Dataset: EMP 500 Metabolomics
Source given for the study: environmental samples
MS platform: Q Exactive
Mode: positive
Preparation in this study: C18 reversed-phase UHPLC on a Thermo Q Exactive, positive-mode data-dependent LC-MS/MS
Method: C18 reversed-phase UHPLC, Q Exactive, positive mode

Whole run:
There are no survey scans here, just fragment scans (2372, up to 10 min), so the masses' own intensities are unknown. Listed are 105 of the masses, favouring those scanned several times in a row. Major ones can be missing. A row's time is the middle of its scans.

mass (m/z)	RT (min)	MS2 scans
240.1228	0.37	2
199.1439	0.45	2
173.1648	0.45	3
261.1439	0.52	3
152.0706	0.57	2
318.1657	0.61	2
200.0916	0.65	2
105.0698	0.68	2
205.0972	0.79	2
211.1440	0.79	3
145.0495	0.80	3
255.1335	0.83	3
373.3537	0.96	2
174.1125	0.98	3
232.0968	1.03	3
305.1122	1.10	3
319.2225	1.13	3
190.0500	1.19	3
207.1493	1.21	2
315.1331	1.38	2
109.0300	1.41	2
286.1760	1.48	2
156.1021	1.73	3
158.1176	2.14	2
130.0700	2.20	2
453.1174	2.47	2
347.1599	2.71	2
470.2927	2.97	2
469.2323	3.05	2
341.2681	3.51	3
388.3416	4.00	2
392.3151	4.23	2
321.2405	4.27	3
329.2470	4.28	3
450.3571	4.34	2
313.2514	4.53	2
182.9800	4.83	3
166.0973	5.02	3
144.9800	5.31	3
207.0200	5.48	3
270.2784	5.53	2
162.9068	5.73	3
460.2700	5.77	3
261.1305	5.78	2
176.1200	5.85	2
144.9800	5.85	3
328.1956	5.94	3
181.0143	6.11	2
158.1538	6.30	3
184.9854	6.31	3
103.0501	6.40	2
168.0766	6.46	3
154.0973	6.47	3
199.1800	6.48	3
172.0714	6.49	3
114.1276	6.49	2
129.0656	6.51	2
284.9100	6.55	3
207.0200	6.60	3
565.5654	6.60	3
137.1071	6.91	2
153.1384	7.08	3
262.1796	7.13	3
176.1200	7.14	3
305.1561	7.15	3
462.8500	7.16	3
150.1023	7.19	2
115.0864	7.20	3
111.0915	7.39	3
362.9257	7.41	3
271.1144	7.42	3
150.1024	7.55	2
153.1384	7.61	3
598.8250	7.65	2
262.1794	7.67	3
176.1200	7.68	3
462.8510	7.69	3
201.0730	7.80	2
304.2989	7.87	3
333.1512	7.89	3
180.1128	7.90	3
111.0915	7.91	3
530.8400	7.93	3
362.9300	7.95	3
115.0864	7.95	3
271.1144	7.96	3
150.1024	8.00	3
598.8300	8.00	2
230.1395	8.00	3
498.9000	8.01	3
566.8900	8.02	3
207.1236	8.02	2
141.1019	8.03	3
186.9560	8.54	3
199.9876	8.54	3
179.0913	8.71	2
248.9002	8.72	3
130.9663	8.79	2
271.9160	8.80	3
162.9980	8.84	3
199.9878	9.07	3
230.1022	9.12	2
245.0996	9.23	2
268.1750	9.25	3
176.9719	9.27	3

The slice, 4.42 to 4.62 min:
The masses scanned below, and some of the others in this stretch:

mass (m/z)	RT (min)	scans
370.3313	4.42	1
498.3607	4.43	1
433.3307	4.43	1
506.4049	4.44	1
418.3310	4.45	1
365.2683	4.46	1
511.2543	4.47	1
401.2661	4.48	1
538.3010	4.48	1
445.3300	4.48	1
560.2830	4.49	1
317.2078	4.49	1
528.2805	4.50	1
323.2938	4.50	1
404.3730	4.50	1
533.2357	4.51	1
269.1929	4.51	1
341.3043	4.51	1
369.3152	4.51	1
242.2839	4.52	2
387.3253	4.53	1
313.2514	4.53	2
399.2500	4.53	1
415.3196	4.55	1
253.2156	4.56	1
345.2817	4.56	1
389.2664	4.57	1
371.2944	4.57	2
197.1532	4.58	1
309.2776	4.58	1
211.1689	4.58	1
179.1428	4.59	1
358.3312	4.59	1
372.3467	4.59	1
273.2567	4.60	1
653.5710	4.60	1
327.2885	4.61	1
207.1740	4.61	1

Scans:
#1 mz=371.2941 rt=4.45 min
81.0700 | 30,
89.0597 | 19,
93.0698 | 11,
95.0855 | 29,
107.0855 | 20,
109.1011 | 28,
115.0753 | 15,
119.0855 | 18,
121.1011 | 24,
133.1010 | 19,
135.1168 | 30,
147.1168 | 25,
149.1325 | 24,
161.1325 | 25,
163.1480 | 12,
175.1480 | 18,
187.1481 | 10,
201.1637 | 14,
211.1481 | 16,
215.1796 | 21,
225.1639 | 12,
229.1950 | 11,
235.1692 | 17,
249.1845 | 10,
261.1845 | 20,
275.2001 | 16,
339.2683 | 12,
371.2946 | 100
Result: Composition C25H39O2+; not identified further. (p = 1.00). Likely class: Steroids and steroid derivatives.
Peaks:
371.2946 C25H39O2+ (precursor)
339.2683 C24H35O+ (CH4O lost)
275.2001 C18H27O2+ (C7H12 lost)
261.1845 C17H25O2+
249.1845 C16H25O2+
235.1692 C15H23O2+
229.1950 C17H25+
225.1639 C17H21+
215.1796 C16H23+
211.1481 C16H19+
201.1637 C15H21+
187.1481 C14H19+
175.1480 C13H19+
163.1480 C12H19+
161.1325 C12H17+
149.1325 C11H17+
147.1168 C11H15+
135.1168 C10H15+
133.1010 C10H13+
121.1011 C9H13+
119.0855 C9H11+
115.0753 C6H11O2+
109.1011 C8H13+
107.0855 C8H11+
95.0855 C7H11+
93.0698 C7H9+
81.0700 C6H9+

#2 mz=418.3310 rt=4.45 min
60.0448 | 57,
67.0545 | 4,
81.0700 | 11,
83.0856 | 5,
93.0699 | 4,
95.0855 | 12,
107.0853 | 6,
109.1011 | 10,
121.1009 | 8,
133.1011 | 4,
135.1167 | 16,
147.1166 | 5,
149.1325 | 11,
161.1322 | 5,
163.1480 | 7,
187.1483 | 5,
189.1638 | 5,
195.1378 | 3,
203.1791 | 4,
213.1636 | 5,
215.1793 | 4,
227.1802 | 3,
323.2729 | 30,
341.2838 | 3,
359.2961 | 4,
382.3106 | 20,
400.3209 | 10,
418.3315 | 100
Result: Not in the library, but it fragments like Lithocholyl Ethanolamine (CC(CCC(=O)NCCO)C1CCC2C3CCC4CC(O)CCC4(C)C3CCC12C) offset by -2.0157 = -H2. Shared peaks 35, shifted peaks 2. Likely C26H43NO3, observed as [M+H]+. Reads as two fewer hydrogens (one more ring or double bond). The scaffold is a hypothesis.
Peaks:
418.3315 C26H44NO3+ (precursor)
400.3209 C26H42NO2+ (H2O lost)
341.2838 C24H37O+ (C2H7NO2 lost)
323.2729 C24H35+
227.1802 C17H23+
215.1793 C16H23+
213.1636 C16H21+
203.1791 C15H23+
189.1638 C14H21+
187.1483 C14H19+
163.1480 C12H19+
161.1322 C12H17+
149.1325 C11H17+
147.1166 C11H15+
135.1167 C10H15+
133.1011 C10H13+
121.1009 C9H13+
109.1011 C8H13+
107.0853 C8H11+
95.0855 C7H11+
93.0699 C7H9+
83.0856 C6H11+
81.0700 C6H9+
67.0545 C5H7+
60.0448 C2H6NO+

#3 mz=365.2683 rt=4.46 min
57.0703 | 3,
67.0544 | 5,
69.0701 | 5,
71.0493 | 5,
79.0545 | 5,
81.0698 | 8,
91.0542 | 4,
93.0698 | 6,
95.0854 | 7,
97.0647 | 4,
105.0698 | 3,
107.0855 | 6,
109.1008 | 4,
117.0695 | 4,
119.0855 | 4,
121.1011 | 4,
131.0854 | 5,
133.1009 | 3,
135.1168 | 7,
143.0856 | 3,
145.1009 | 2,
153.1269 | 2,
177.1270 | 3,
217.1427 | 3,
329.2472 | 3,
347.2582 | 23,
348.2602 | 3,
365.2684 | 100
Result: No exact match. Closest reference: Muronic acid, C=C1C(=O)OC(CCCCCCCCCCCCCC(C)=O)C1C(=O)O ([M+H]+ 367.2479), shifted by -1.9793 (+CH2 -O). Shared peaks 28, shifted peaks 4. Ion C22H37O4+, neutral C22H36O4. Treat the relationship as a lead only.
Peaks:
365.2684 C22H37O4+ (precursor)
347.2582 C22H35O3+ (H2O lost)
329.2472 C22H33O2+ (2 H2O lost)
145.1009 C11H13+
135.1168 C10H15+
133.1009 C10H13+
131.0854 C10H11+
121.1011 C9H13+
119.0855 C9H11+
117.0695 C9H9+
109.1008 C8H13+
107.0855 C8H11+
105.0698 C8H9+
97.0647 C6H9O+
95.0854 C7H11+
93.0698 C7H9+
91.0542 C7H7+
81.0698 C6H9+
79.0545 C6H7+
71.0493 C4H7O+
69.0701 C5H9+
67.0544 C5H7+

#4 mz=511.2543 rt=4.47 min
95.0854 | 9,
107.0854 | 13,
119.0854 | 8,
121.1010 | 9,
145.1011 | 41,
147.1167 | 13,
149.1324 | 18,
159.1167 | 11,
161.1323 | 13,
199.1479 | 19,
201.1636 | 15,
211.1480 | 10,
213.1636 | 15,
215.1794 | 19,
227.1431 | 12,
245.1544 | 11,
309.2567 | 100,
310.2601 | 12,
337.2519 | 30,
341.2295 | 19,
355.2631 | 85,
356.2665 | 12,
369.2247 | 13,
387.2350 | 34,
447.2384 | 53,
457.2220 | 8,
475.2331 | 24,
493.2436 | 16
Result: Tentative composition C27H43O5S2+. This ion alone may not settle the call. (p = 0.79).
Peaks:
493.2436 C27H41O4S2+ (H2O lost)
475.2331 C27H39O3S2+ (2 H2O lost)
457.2220 C27H37O2S2+ (3 H2O lost)
447.2384 C26H39O2S2+ (CH2O2 + H2O lost)
387.2350 C24H35O2S+
369.2247 C24H33OS+
355.2631 C24H35O2+
341.2295 C23H33S+
337.2519 C24H33O+
309.2567 C23H33+
245.1544 C16H21O2+
227.1431 C16H19O+
215.1794 C16H23+
213.1636 C16H21+
211.1480 C16H19+
201.1636 C15H21+
199.1479 C15H19+
161.1323 C12H17+
159.1167 C12H15+
149.1324 C11H17+
147.1167 C11H15+
145.1011 C11H13+
121.1010 C9H13+
119.0854 C9H11+
107.0854 C8H11+
95.0854 C7H11+

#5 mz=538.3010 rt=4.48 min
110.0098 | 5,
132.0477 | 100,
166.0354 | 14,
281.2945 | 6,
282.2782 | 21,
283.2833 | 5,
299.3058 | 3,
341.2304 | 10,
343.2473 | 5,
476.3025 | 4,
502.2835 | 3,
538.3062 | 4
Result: Tentative composition C25H48NO9S+. A better scan would help confirm this. (p = 0.84).
Peaks:
538.3062 C25H48NO9S+ (precursor)
282.2782 C18H36NO+
166.0354 C4H8NO6+

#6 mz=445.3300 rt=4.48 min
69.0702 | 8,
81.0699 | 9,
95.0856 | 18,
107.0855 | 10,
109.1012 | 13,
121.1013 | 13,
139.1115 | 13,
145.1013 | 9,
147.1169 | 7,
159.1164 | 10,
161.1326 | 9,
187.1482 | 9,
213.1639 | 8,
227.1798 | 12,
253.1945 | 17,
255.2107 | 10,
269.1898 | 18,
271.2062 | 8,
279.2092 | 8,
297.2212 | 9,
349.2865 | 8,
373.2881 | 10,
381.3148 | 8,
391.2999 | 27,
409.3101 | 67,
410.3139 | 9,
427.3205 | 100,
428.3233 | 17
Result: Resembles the [M+H-2H2O]+ spectrum of 5beta-Bufol (CC(CCCC(C)(O)CO)C1CCC2C3C(O)CC4CC(O)CCC4(C)C3CC(O)C12C, m/z 417.3363); the precursor differs by +CO. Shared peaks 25, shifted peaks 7. Ion formula C28H45O4+. Treat the relationship as a lead only.
Peaks:
427.3205 C28H43O3+ (H2O lost)
409.3101 C28H41O2+ (2 H2O lost)
391.2999 C28H39O+ (3 H2O lost)
381.3148 C27H41O+ (CH2O2 + H2O lost)
271.2062 C19H27O+
269.1898 C19H25O+
255.2107 C19H27+
253.1945 C19H25+
227.1798 C17H23+
213.1639 C16H21+
187.1482 C14H19+
161.1326 C12H17+
159.1164 C12H15+
147.1169 C11H15+
145.1013 C11H13+
121.1013 C9H13+
109.1012 C8H13+
107.0855 C8H11+
95.0856 C7H11+

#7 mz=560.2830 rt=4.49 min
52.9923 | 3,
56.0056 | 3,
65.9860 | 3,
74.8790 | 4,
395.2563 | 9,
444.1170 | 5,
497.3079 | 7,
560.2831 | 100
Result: Tentative composition C25H47NNaO9S+. This ion alone may not settle the call.

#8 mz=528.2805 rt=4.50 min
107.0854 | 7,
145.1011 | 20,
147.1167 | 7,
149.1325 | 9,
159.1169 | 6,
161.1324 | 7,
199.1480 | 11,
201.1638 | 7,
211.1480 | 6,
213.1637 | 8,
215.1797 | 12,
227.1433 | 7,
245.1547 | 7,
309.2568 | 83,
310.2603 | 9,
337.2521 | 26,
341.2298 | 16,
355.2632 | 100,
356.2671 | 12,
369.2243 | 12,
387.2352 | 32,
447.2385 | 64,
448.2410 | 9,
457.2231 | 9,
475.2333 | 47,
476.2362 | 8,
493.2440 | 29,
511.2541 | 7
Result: Ion C27H46NO5S2+, likely [M+NH4]+ of C27H42O5S2; structure open. (p = 0.85).
Peaks:
511.2541 C27H43O5S2+ (NH3 lost)
493.2440 C27H41O4S2+ (H2O + NH3 lost)
475.2333 C27H39O3S2+ (2 H2O + NH3 lost)
457.2231 C27H37O2S2+
447.2385 C26H39O2S2+
387.2352 C24H35O2S+
369.2243 C24H33OS+
355.2632 C24H35O2+
341.2298 C23H33S+
337.2521 C24H33O+
309.2568 C23H33+
245.1547 C16H21O2+
227.1433 C16H19O+
215.1797 C16H23+
213.1637 C16H21+
211.1480 C16H19+
201.1638 C15H21+
199.1480 C15H19+
161.1324 C12H17+
159.1169 C12H15+
149.1325 C11H17+
147.1167 C11H15+
145.1011 C11H13+
107.0854 C8H11+
Chance of each structure for C27H42O5S2 [M+NH4]+:
CC(CCC(=O)O)C1CCC2C3CCC4CC(SSCCC(=O)O)CCC4(C)C3CC(=O)C12C (in silico) 0.15
something else 0.85

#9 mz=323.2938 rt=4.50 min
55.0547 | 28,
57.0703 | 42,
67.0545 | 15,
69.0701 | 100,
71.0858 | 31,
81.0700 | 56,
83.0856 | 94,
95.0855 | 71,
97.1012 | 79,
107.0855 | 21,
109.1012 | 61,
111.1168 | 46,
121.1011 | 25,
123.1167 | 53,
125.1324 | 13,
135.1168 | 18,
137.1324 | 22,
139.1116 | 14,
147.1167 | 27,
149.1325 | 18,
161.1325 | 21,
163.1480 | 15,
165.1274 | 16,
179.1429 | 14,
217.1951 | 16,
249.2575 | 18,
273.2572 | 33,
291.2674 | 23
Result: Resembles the [M+H-H2O]+ spectrum of FA 18:1;O methyl ester (m/z 295.2632); the precursor differs by +C2H4. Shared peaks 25, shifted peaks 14. That gives C21H39O2+. Suggests C2H4 more (chain two carbons longer, or two methyls). The scaffold is a hypothesis.
Peaks:
291.2674 C20H35O+ (CH4O lost)
273.2572 C20H33+
249.2575 C18H33+ (C3H6O2 lost)
179.1429 C12H19O+
165.1274 C11H17O+
163.1480 C12H19+
161.1325 C12H17+
149.1325 C11H17+
147.1167 C11H15+
139.1116 C9H15O+
137.1324 C10H17+
135.1168 C10H15+
125.1324 C9H17+
123.1167 C9H15+
121.1011 C9H13+
111.1168 C8H15+
109.1012 C8H13+
107.0855 C8H11+
97.1012 C7H13+
95.0855 C7H11+
83.0856 C6H11+
81.0700 C6H9+
71.0858 C5H11+
69.0701 C5H9+
67.0545 C5H7+
57.0703 C4H9+
55.0547 C4H7+

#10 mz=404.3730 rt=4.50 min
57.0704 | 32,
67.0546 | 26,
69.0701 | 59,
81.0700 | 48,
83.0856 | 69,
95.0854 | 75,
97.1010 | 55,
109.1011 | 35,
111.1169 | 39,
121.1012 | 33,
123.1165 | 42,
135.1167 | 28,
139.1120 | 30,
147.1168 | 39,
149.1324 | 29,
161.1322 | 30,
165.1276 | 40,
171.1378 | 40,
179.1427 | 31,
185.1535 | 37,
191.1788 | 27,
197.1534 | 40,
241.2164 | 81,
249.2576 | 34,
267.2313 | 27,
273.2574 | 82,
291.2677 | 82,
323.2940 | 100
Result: Ion C23H50NO4+, likely [M+NH4]+ of C23H46O4; structure open. (p = 0.98).
Peaks:
323.2940 C21H39O2+
291.2677 C20H35O+
273.2574 C20H33+
197.1534 C12H21O2+
191.1788 C14H23+
185.1535 C11H21O2+
179.1427 C12H19O+
171.1378 C10H19O2+
165.1276 C11H17O+
161.1322 C12H17+
149.1324 C11H17+
147.1168 C11H15+
139.1120 C9H15O+
135.1167 C10H15+
123.1165 C9H15+
121.1012 C9H13+
111.1169 C8H15+
109.1011 C8H13+
97.1010 C7H13+
95.0854 C7H11+
83.0856 C6H11+
81.0700 C6H9+
69.0701 C5H9+
67.0546 C5H7+
57.0704 C4H9+

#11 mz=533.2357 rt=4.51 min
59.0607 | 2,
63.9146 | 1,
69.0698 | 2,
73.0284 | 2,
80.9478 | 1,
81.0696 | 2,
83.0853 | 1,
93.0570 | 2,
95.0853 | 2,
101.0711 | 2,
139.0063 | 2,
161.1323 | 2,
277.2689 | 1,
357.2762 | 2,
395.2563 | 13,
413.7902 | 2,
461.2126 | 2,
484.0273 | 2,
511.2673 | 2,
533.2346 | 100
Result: Appears at about the same time as scan 8, and the two masses fit one molecule, C27H42O5S2, as [M+NH4]+ there and [M+Na]+ here. The ion is then C27H42NaO5S2+.
Peaks:
533.2346 C27H42NaO5S2+ (precursor)
357.2762 C22H38NaO2+
161.1323 C12H17+
139.0063 C3H7O4S+
95.0853 C7H11+
83.0853 C6H11+
81.0696 C6H9+
73.0284 C3H5O2+
69.0698 C5H9+

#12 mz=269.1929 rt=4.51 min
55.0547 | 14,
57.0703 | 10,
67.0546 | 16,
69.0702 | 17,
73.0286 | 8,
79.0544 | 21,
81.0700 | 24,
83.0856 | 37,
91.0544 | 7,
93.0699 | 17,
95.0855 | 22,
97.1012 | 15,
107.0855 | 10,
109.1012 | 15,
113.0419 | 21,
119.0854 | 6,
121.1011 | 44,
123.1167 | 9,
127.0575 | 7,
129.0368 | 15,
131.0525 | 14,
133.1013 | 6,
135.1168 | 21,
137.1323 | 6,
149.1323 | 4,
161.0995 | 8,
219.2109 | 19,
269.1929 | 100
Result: Tentative composition C16H29OS+. (p = 0.59).
Peaks:
269.1929 C16H29OS+ (precursor)
219.2109 C16H27+ (H2OS lost)
161.0995 C8H17OS+
149.1323 C11H17+
137.1323 C10H17+
135.1168 C10H15+
133.1013 C10H13+
131.0525 C6H11OS+
129.0368 C6H9OS+
127.0575 C7H11S+
123.1167 C9H15+
121.1011 C9H13+
119.0854 C9H11+
113.0419 C6H9S+
109.1012 C8H13+
107.0855 C8H11+
97.1012 C7H13+
95.0855 C7H11+
93.0699 C7H9+
91.0544 C7H7+
83.0856 C6H11+
81.0700 C6H9+
79.0544 C6H7+
69.0702 C5H9+
67.0546 C5H7+
57.0703 C4H9+
55.0547 C4H7+

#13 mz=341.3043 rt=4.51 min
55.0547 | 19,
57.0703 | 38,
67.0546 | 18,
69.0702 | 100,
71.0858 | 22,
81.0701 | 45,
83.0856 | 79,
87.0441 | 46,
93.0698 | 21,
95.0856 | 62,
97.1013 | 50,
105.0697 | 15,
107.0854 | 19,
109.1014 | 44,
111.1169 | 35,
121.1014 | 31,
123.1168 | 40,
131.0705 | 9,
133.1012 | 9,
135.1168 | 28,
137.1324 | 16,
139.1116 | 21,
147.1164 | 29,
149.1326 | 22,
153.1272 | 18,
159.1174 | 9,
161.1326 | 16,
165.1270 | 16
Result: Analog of FA 22:1; mass difference +1.9793, +O -CH2. (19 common, 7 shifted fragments) That gives C21H40O3 ([M+H]+). The formula is firmer than the structure.
Peaks:
165.1270 C11H17O+
153.1272 C10H17O+
149.1326 C11H17+
139.1116 C9H15O+
137.1324 C10H17+
135.1168 C10H15+
123.1168 C9H15+
121.1014 C9H13+
111.1169 C8H15+
109.1014 C8H13+
107.0854 C8H11+
97.1013 C7H13+
95.0856 C7H11+
93.0698 C7H9+
87.0441 C4H7O2+
83.0856 C6H11+
81.0701 C6H9+
71.0858 C5H11+
69.0702 C5H9+
67.0546 C5H7+
57.0703 C4H9+
55.0547 C4H7+

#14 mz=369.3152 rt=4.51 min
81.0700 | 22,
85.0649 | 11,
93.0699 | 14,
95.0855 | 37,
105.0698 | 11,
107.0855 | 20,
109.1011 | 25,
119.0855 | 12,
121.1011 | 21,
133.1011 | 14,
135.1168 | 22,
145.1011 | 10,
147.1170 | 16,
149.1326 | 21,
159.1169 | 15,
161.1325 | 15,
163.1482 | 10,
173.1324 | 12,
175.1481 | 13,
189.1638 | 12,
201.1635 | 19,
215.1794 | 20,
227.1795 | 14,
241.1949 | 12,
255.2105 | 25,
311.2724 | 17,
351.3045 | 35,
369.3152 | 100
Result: Composition C26H41O+; not identified further. (p = 1.00). Likely class: Steroids and steroid derivatives.
Peaks:
369.3152 C26H41O+ (precursor)
351.3045 C26H39+ (H2O lost)
311.2724 C23H35+ (C3H6O lost)
255.2105 C19H27+
241.1949 C18H25+
227.1795 C17H23+
215.1794 C16H23+
201.1635 C15H21+
189.1638 C14H21+
175.1481 C13H19+
173.1324 C13H17+
163.1482 C12H19+
161.1325 C12H17+
159.1169 C12H15+
149.1326 C11H17+
147.1170 C11H15+
145.1011 C11H13+
135.1168 C10H15+
133.1011 C10H13+
121.1011 C9H13+
119.0855 C9H11+
109.1011 C8H13+
107.0855 C8H11+
105.0698 C8H9+
95.0855 C7H11+
93.0699 C7H9+
85.0649 C5H9O+
81.0700 C6H9+

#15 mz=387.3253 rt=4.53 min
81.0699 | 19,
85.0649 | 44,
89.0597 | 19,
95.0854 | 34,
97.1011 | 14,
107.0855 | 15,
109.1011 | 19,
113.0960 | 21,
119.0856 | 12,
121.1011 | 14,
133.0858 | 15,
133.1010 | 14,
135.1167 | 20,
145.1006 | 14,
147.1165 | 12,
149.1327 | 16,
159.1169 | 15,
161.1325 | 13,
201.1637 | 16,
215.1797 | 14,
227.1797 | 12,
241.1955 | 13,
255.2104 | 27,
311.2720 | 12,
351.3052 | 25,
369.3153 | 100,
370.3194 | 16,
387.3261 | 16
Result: Composition C26H43O2+; not identified further. (p = 1.00). Likely class: Steroids and steroid derivatives.
Peaks:
387.3261 C26H43O2+ (precursor)
369.3153 C26H41O+ (H2O lost)
351.3052 C26H39+ (2 H2O lost)
311.2720 C23H35+ (C3H8O2 lost)
255.2104 C19H27+
241.1955 C18H25+
227.1797 C17H23+
215.1797 C16H23+
201.1637 C15H21+
161.1325 C12H17+
159.1169 C12H15+
149.1327 C11H17+
147.1165 C11H15+
145.1006 C11H13+
135.1167 C10H15+
133.1010 C10H13+
121.1011 C9H13+
119.0856 C9H11+
113.0960 C7H13O+
109.1011 C8H13+
107.0855 C8H11+
97.1011 C7H13+
95.0854 C7H11+
85.0649 C5H9O+
81.0699 C6H9+

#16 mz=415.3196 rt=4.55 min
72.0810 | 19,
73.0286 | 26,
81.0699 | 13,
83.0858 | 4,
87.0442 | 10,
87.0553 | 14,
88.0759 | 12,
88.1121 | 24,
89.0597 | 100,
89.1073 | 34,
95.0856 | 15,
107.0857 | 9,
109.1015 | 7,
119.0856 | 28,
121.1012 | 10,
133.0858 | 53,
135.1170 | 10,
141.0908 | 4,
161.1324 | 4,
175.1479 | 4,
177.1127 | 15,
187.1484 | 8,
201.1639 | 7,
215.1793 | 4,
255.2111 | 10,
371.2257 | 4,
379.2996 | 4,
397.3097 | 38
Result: Composition C27H43O3+; not identified further. (p = 1.00). Likely class: Steroids and steroid derivatives.
Peaks:
397.3097 C27H41O2+ (H2O lost)
255.2111 C19H27+
201.1639 C15H21+
187.1484 C14H19+
161.1324 C12H17+
141.0908 C8H13O2+
135.1170 C10H15+
121.1012 C9H13+
119.0856 C9H11+
109.1015 C8H13+
107.0857 C8H11+
95.0856 C7H11+
87.0442 C4H7O2+
83.0858 C6H11+
81.0699 C6H9+
73.0286 C3H5O2+

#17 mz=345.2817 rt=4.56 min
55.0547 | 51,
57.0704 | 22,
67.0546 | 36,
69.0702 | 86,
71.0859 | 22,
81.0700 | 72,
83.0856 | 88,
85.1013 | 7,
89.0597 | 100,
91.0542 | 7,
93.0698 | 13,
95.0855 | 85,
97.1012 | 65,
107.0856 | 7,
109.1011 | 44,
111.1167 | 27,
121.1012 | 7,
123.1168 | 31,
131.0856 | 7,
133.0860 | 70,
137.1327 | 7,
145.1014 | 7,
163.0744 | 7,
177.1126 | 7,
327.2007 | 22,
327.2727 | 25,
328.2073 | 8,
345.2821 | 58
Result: Tentative composition C19H38NO4+. What was isolated is the M+1 isotope of that ion. (p = 0.70)

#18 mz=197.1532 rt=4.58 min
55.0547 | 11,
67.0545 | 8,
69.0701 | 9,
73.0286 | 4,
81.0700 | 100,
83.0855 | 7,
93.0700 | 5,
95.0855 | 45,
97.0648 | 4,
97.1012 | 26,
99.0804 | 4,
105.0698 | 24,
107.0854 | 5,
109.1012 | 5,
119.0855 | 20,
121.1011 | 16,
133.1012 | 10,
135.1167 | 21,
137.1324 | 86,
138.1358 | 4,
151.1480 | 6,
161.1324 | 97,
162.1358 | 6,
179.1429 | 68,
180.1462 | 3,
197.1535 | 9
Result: Composition C12H21O2+; not identified further. (p = 1.00).
Peaks:
197.1535 C12H21O2+ (precursor)
179.1429 C12H19O+ (H2O lost)
161.1324 C12H17+ (2 H2O lost)
151.1480 C11H19+ (CH2O2 lost)
137.1324 C10H17+ (C2H4O2 lost)
135.1167 C10H15+ (C2H6O2 lost)
133.1012 C10H13+
121.1011 C9H13+ (C3H8O2 lost)
119.0855 C9H11+
109.1012 C8H13+ (C4H8O2 lost)
107.0854 C8H11+ (C4H10O2 lost)
105.0698 C8H9+
97.1012 C7H13+
97.0648 C6H9O+
95.0855 C7H11+
93.0700 C7H9+
83.0855 C6H11+
81.0700 C6H9+
73.0286 C3H5O2+
69.0701 C5H9+
67.0545 C5H7+
55.0547 C4H7+

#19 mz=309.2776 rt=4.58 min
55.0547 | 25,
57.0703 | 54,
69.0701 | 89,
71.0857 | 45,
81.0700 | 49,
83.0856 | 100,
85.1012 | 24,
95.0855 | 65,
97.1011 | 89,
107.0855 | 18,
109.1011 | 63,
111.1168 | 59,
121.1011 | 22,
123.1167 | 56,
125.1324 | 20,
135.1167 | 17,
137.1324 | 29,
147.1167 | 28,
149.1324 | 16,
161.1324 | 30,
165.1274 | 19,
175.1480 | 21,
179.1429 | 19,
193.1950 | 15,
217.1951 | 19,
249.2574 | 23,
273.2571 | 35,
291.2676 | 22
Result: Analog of FA 18:2; mass difference +28.0313, +C2H4. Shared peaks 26, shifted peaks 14. Ion C20H37O2+, neutral C20H36O2. Suggests C2H4 more (chain two carbons longer, or two methyls). The link is tentative.
Peaks:
291.2676 C20H35O+ (H2O lost)
273.2571 C20H33+ (2 H2O lost)
249.2574 C18H33+ (C2H4O2 lost)
193.1950 C14H25+
179.1429 C12H19O+
165.1274 C11H17O+
161.1324 C12H17+
149.1324 C11H17+
147.1167 C11H15+
137.1324 C10H17+
135.1167 C10H15+
125.1324 C9H17+
123.1167 C9H15+
121.1011 C9H13+
111.1168 C8H15+
109.1011 C8H13+
107.0855 C8H11+
97.1011 C7H13+
95.0855 C7H11+
85.1012 C6H13+
83.0856 C6H11+
81.0700 C6H9+
71.0857 C5H11+
69.0701 C5H9+
57.0703 C4H9+

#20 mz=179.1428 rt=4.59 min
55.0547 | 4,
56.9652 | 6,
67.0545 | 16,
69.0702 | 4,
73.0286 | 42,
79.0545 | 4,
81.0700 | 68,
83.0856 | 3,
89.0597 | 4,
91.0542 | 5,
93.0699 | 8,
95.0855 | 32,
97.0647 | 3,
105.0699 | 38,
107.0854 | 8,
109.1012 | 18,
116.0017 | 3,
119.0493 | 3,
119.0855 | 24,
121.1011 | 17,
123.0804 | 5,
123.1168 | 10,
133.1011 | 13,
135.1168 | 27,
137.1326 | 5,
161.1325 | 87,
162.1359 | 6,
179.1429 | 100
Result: Composition C12H19O+; not identified further. (p = 1.00).
Peaks:
179.1429 C12H19O+ (precursor)
161.1325 C12H17+ (H2O lost)
137.1326 C10H17+ (C2H2O lost)
135.1168 C10H15+ (C2H4O lost)
133.1011 C10H13+ (C2H6O lost)
123.1168 C9H15+ (C3H4O lost)
123.0804 C8H11O+ (C4H8 lost)
121.1011 C9H13+ (C3H6O lost)
119.0855 C9H11+ (C3H8O lost)
109.1012 C8H13+ (C4H6O lost)
107.0854 C8H11+ (C4H8O lost)
105.0699 C8H9+ (C4H10O lost)
95.0855 C7H11+ (C5H8O lost)
93.0699 C7H9+ (C5H10O lost)
91.0542 C7H7+ (C5H12O lost)
81.0700 C6H9+ (C6H10O lost)
79.0545 C6H7+
69.0702 C5H9+
67.0545 C5H7+
55.0547 C4H7+

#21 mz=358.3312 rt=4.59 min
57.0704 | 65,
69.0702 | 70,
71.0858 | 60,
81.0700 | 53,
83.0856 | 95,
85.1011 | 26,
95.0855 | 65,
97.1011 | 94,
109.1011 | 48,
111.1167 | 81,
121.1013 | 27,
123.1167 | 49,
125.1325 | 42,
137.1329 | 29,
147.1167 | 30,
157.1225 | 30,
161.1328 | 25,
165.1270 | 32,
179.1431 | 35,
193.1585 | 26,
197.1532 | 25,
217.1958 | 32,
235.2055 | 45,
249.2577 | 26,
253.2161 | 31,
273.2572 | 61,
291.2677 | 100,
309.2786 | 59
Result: Elutes with scan 13, and together they fit one molecule, C21H40O3, as [M+H]+ there and [M+NH4]+ here. The ion is then C21H44NO3+.
Peaks:
309.2786 C20H37O2+
291.2677 C20H35O+
273.2572 C20H33+
249.2577 C18H33+
193.1585 C13H21O+
179.1431 C12H19O+
165.1270 C11H17O+
161.1328 C12H17+
157.1225 C9H17O2+
147.1167 C11H15+
137.1329 C10H17+
125.1325 C9H17+
123.1167 C9H15+
121.1013 C9H13+
111.1167 C8H15+
109.1011 C8H13+
97.1011 C7H13+
95.0855 C7H11+
85.1011 C6H13+
83.0856 C6H11+
81.0700 C6H9+
71.0858 C5H11+
69.0702 C5H9+
57.0704 C4H9+

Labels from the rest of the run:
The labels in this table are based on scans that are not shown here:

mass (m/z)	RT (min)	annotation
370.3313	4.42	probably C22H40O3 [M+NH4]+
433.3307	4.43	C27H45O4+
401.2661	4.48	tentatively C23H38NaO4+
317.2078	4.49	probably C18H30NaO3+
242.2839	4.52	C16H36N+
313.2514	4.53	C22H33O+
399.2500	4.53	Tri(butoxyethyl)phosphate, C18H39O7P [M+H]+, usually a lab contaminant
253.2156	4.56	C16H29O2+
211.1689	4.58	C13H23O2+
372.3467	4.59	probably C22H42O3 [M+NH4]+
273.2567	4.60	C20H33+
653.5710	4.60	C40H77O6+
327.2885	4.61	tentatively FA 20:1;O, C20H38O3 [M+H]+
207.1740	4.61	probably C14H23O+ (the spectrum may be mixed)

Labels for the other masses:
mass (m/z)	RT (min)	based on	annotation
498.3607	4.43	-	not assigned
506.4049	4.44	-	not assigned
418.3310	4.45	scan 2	probably C26H43NO3 [M+H]+
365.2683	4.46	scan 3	probably C22H36O4 [M+H]+
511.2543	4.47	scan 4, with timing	probably [M+H]+ of the molecule that gives 528.2805 (C27H42O5S2)
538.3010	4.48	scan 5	tentatively C25H48NO9S+
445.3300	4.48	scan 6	C28H45O4+
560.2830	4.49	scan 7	tentatively C25H47NNaO9S+
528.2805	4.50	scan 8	probably C27H42O5S2 [M+NH4]+
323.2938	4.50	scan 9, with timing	probably [M+H-H2O]+ of the molecule that gives 341.3043 (C21H40O3)
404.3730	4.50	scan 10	probably C23H46O4 [M+NH4]+
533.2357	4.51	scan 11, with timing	probably [M+Na]+ of the molecule that gives 528.2805 (C27H42O5S2)
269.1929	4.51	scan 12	tentatively C16H29OS+
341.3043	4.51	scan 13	probably C21H40O3 [M+H]+
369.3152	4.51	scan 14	C26H41O+
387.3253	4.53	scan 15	C26H43O2+
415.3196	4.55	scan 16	C27H43O3+
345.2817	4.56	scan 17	perhaps an isotope peak of C19H38NO4+
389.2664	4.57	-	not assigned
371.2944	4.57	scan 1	C25H39O2+
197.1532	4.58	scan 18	C12H21O2+
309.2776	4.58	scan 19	C20H37O2+
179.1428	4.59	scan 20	C12H19O+
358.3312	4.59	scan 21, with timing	probably [M+NH4]+ of the molecule that gives 341.3043 (C21H40O3)

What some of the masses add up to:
- At 4.50 min, 3 masses probably come from one molecule, C27H42O5S2: 528.2805 [M+NH4]+, 511.2543 [M+H]+ and 533.2357 [M+Na]+.
- At 4.51 min, 3 masses probably come from one molecule, C21H40O3: 341.3043 [M+H]+, 358.3312 [M+NH4]+ and 323.2938 [M+H-H2O]+.